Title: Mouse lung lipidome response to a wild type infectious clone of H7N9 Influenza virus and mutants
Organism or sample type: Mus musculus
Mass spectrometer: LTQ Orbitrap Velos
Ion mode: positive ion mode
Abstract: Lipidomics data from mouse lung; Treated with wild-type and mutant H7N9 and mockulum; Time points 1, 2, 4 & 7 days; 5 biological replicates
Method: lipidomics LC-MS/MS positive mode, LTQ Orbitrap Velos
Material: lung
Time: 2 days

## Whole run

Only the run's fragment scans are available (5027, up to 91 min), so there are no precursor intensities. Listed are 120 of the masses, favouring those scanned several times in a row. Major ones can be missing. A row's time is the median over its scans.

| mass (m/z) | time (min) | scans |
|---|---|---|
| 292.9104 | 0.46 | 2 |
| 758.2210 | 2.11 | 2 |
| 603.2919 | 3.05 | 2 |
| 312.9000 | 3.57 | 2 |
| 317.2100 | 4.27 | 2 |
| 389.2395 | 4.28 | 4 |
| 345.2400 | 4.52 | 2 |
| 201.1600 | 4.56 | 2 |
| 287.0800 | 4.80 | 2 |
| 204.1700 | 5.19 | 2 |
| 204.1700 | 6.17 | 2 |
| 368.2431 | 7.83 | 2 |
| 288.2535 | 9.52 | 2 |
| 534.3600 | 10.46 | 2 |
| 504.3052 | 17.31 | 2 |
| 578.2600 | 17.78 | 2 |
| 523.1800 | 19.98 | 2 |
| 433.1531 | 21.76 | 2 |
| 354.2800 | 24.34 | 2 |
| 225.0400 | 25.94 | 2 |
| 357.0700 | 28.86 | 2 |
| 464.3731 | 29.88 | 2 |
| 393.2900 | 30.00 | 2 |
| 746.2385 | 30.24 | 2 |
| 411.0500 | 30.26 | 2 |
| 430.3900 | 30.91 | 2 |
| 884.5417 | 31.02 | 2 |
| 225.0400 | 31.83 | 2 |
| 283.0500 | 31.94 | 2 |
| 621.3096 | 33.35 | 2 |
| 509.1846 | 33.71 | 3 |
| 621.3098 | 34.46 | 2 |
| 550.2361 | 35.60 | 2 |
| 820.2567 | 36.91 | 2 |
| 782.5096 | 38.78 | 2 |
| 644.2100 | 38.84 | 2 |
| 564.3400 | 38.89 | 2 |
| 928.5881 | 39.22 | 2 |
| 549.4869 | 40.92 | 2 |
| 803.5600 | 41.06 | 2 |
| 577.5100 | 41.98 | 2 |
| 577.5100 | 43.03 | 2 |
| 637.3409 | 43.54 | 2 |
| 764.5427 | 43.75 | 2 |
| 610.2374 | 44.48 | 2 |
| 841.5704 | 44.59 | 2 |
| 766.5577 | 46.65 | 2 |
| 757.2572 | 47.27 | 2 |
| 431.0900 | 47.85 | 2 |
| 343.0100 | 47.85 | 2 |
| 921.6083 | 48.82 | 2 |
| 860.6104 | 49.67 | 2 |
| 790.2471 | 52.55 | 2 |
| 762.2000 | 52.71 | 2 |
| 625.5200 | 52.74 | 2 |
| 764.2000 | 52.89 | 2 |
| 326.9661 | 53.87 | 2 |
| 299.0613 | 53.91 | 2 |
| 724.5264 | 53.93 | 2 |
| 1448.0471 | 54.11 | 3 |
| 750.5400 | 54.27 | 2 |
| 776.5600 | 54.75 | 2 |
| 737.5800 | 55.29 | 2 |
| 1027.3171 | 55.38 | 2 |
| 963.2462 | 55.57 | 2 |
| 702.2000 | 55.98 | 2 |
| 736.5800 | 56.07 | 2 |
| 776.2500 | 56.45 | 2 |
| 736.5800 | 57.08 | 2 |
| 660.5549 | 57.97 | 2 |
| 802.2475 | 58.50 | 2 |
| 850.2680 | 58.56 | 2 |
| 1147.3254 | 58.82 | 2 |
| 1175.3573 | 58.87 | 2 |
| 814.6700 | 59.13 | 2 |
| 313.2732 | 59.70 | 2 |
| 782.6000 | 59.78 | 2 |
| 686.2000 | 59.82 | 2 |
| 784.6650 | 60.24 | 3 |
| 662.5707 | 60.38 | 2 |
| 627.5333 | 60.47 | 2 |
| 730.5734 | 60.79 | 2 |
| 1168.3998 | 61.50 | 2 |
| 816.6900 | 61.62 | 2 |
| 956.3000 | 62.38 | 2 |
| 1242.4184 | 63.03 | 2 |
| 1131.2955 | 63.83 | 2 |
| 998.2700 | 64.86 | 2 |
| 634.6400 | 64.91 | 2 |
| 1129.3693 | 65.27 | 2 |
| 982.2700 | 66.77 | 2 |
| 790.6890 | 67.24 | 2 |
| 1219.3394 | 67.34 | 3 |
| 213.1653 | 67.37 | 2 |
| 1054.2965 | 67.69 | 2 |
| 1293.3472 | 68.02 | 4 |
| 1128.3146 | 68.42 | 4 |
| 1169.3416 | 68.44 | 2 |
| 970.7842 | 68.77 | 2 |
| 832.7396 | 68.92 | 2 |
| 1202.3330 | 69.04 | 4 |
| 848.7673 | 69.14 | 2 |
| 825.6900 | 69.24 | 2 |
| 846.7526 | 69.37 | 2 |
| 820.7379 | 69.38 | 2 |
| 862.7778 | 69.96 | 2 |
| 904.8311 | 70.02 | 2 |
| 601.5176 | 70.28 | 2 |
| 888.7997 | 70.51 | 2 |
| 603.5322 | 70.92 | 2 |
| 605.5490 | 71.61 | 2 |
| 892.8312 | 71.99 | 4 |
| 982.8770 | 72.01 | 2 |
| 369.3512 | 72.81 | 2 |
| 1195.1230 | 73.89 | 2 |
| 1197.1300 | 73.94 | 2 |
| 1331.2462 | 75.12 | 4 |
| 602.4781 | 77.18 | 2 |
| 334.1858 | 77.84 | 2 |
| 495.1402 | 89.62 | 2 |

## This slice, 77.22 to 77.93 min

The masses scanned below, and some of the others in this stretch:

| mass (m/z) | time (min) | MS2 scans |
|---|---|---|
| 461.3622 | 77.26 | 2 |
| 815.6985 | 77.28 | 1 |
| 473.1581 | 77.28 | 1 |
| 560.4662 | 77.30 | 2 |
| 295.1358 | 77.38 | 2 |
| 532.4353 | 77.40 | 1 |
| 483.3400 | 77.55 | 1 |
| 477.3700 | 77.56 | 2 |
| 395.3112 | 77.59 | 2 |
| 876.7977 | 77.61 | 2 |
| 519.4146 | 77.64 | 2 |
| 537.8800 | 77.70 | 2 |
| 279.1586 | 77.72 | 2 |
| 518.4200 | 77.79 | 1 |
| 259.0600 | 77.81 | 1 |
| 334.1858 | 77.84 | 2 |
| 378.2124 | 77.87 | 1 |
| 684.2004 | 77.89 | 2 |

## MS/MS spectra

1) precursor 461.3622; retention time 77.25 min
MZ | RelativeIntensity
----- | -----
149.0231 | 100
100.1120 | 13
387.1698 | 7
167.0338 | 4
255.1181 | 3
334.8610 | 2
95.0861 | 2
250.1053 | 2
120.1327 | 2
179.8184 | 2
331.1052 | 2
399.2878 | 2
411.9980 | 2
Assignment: Ion C29H49O4+, likely [M+H]+ of C29H48O4; structure open. Likely class: Benzene and substituted derivatives.
Peaks: 149.0231 C8H5O3+; 167.0338 C8H7O4+
Ranked candidates for C29H48O4 [M+H]+: 1-O-decyl 2-O-undecyl benzene-1,2-dicarboxylate, CCCCCCCCCCCOC(=O)c1ccccc1C(=O)OCCCCCCCCCC, p=0.16; 2-henicosoxycarbonylbenzoic acid, CCCCCCCCCCCCCCCCCCCCCOC(=O)c1ccccc1C(=O)O, p=0.10; 2-O-heptan-2-yl 1-O-tetradecyl benzene-1,2-dicarboxylate, CCCCCCCCCCCCCCOC(=O)c1ccccc1C(=O)OC(C)CCCCC, p=0.03; not listed, p=0.71

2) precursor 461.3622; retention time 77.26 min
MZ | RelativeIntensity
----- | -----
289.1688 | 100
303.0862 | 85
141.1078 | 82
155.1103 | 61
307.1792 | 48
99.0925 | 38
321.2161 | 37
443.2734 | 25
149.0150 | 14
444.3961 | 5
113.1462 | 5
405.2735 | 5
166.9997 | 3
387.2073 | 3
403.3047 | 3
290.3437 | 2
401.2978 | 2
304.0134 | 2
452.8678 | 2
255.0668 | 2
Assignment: The ion is C29H49O4+. A better scan would help confirm this. Some main peaks are unassigned, so the spectrum may be mixed.

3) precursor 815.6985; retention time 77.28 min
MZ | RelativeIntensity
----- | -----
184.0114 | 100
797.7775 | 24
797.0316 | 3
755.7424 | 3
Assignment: Tentative composition C47H96N2O6P+.

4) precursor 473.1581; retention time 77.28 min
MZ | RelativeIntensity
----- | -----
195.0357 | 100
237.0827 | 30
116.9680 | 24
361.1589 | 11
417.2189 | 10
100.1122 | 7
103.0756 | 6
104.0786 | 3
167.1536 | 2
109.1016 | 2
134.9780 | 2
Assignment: By mass alone: 103.0756 C5H11O2+, 100.1122 C6H14N+.

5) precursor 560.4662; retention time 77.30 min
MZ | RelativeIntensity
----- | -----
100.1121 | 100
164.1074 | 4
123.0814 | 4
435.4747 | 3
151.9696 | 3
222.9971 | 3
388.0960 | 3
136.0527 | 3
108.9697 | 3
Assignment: Tentative composition C35H62NO4+.
Peaks: 100.1121 C6H14N+; 164.1074 C10H14NO+

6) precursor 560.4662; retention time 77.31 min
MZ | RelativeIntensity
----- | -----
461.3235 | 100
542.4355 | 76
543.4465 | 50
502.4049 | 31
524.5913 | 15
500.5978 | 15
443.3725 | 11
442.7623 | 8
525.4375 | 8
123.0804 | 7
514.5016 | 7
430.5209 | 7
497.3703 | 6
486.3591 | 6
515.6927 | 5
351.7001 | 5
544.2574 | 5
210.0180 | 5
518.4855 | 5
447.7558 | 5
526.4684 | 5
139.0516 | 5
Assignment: Tentative composition C35H62NO4+.

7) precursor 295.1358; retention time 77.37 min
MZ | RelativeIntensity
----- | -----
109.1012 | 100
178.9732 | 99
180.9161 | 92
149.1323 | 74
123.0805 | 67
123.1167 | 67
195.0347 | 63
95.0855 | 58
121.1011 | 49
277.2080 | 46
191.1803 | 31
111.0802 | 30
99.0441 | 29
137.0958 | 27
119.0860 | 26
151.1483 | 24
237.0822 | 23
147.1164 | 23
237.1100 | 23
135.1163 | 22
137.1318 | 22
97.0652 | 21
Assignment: Reads as siloxane background ion. A better scan would help confirm this.

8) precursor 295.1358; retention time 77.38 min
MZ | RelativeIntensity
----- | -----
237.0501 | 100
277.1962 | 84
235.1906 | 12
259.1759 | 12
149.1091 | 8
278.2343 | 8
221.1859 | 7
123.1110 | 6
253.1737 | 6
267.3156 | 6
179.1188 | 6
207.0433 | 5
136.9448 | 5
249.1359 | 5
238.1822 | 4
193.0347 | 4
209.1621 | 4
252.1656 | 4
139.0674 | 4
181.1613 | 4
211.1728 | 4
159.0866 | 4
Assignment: Reads as siloxane background ion. A better scan would help confirm this.

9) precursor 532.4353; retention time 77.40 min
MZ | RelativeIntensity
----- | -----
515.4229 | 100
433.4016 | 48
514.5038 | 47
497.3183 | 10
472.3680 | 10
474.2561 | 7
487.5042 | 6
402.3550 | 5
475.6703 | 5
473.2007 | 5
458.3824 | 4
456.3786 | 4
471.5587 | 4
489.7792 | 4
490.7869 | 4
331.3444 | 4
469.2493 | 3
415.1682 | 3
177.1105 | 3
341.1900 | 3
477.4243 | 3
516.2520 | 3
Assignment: Tentative composition C33H58NO4+. A better scan would help confirm this. Some main peaks are unassigned, so the spectrum may be mixed.

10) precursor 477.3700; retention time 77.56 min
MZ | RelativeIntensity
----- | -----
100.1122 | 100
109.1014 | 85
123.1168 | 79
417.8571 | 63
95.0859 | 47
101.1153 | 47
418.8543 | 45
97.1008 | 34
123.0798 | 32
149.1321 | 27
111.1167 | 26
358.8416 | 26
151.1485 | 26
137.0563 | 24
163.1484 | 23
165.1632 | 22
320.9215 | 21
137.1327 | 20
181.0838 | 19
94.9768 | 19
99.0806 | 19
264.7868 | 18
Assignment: Formula candidates: C28H49N2O4+ 0.10. By mass alone: 165.1632 C12H21+, 163.1484 C12H19+, 151.1485 C11H19+, 149.1321 C11H17+, 137.1327 C10H17+, 123.1168 C9H15+, 111.1167 C8H15+, 109.1014 C8H13+, 100.1122 C6H14N+, 99.0806 C6H11O+, 97.1008 C7H13+, 95.0859 C7H11+.

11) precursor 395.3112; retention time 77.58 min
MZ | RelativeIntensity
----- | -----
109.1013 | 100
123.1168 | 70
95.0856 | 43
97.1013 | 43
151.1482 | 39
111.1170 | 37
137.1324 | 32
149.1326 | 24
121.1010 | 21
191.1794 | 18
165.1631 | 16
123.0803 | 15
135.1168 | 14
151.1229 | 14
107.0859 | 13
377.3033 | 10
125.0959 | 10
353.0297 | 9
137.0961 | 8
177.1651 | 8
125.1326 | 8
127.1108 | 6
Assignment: Formula candidates: C19H43N2O6+ 0.28. By mass alone: 165.1631 C12H21+, 151.1482 C11H19+, 151.1229 C9H15N2+, 149.1326 C11H17+, 137.1324 C10H17+, 137.0961 C9H13O+, 135.1168 C10H15+, 125.1326 C9H17+, 125.0959 C8H13O+, 123.1168 C9H15+, 123.0803 C8H11O+, 121.1010 C9H13+, 111.1170 C8H15+, 109.1013 C8H13+, 107.0859 C8H11+, 97.1013 C7H13+, 95.0856 C7H11+.

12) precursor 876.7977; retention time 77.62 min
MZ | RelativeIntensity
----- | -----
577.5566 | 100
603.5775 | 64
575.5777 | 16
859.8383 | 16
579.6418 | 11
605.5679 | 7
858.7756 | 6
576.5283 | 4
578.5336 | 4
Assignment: Tentative composition C55H106NO6+.
Peaks: 575.5777 C39H75O2+; 577.5566 C38H73O3+; 579.6418 C40H83O+

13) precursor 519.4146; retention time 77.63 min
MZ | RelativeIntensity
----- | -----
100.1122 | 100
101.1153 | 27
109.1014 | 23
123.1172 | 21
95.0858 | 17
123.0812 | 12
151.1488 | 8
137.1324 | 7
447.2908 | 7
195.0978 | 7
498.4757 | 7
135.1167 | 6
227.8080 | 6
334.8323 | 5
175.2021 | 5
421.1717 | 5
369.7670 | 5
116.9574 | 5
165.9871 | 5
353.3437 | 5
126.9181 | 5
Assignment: Formula candidates: C31H55N2O4+ 0.36. By mass alone: 151.1488 C11H19+, 137.1324 C10H17+, 135.1167 C10H15+, 123.1172 C9H15+, 109.1014 C8H13+, 100.1122 C6H14N+, 95.0858 C7H11+.

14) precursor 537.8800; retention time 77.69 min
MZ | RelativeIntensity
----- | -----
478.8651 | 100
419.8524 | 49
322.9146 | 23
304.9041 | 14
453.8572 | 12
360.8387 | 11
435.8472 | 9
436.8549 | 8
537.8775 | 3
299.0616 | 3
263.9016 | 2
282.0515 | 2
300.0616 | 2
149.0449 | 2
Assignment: Reads as inorganic or metal-containing ion.

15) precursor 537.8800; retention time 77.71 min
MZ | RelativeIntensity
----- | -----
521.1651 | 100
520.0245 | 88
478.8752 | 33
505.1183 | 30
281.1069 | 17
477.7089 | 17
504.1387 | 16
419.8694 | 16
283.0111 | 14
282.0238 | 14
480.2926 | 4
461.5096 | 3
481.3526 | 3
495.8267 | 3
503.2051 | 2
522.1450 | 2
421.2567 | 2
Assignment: Reads as inorganic or metal-containing ion. A better scan would help confirm this.

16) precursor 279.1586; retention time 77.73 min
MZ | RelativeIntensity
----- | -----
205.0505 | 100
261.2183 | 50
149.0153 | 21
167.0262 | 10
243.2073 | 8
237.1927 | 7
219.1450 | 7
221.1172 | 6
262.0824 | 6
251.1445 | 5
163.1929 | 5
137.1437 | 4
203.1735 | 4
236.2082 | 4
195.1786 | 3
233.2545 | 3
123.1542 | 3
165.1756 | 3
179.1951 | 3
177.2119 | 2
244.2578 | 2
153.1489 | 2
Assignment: The ion is C16H23O4+. A better scan would help confirm this. Some main peaks are unassigned, so the spectrum may be mixed.

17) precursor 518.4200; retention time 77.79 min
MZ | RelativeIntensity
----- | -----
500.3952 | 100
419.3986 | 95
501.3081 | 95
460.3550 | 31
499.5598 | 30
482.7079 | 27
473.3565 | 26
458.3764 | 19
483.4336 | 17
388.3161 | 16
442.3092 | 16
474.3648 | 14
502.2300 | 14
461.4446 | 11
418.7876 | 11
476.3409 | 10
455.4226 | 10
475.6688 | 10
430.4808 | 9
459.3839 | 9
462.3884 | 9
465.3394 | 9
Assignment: Tentative composition C32H56NO4+. A better scan would help confirm this.

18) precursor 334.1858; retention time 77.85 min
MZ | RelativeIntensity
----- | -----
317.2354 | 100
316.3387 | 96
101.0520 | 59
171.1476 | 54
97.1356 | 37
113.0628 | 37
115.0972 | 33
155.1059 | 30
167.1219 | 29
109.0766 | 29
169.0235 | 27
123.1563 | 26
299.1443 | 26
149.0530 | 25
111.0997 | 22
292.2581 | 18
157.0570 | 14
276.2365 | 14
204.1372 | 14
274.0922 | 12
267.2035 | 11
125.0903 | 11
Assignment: By mass alone: 115.0972 C4H11N4+, 109.0766 C6H9N2+.

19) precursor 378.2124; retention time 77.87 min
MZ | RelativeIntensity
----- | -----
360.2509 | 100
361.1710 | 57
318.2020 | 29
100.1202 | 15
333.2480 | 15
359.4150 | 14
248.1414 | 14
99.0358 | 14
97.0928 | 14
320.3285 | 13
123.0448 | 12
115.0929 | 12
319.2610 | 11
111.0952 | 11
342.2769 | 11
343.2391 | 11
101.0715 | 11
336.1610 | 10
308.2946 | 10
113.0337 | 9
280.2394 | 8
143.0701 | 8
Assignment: By mass alone: 143.0701 C7H11O3+, 101.0715 C4H9N2O+.

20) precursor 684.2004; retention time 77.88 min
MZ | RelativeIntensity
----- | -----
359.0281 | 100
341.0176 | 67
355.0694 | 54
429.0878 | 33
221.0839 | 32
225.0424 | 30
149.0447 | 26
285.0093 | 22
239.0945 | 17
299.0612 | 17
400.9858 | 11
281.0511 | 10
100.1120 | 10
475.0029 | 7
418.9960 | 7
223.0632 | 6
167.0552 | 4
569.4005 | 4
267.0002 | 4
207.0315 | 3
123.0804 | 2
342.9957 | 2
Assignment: By mass alone: 149.0447 C5H9O5+, 100.1120 C6H14N+.

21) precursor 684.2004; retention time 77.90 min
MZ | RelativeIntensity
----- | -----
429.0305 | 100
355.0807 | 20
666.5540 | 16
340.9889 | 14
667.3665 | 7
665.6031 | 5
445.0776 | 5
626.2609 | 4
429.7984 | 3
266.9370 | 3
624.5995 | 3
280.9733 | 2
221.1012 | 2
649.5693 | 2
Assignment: Reads as siloxane background ion. A better scan would help confirm this.

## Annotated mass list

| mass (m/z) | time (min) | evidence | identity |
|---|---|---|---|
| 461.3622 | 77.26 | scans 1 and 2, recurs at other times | probably C29H48O4 [M+H]+ (perhaps background, or a peak's tail) |
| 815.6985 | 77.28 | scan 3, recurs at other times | tentatively C47H96N2O6P+ (perhaps background, or a peak's tail) |
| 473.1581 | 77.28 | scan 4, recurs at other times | unknown (perhaps background, or a peak's tail) |
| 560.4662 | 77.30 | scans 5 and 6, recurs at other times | tentatively C35H62NO4+ (perhaps background, or a peak's tail) |
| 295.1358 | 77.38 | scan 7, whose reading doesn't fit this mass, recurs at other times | unknown (perhaps background, or a peak's tail) |
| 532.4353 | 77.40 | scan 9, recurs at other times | tentatively C33H58NO4+ (the spectrum may be mixed) (perhaps background, or a peak's tail) |
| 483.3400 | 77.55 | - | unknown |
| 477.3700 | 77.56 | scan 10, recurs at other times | unknown (perhaps background, or a peak's tail) |
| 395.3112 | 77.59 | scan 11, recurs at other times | unknown (perhaps background, or a peak's tail) |
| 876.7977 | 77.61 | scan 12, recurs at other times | tentatively C55H106NO6+ (perhaps background, or a peak's tail) |
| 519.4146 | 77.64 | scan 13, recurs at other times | unknown (perhaps background, or a peak's tail) |
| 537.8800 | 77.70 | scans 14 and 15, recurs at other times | probably an inorganic or metal-containing ion (perhaps background, or a peak's tail) |
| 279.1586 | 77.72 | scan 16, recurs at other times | probably C16H23O4+ (the spectrum may be mixed) (perhaps background, or a peak's tail) |
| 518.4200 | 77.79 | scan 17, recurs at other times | tentatively C32H56NO4+ (perhaps background, or a peak's tail) |
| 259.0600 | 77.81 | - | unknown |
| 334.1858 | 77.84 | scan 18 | unknown |
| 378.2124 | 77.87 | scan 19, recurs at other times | unknown (perhaps background, or a peak's tail) |
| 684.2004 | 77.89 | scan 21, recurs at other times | probably a siloxane background ion (perhaps background, or a peak's tail) |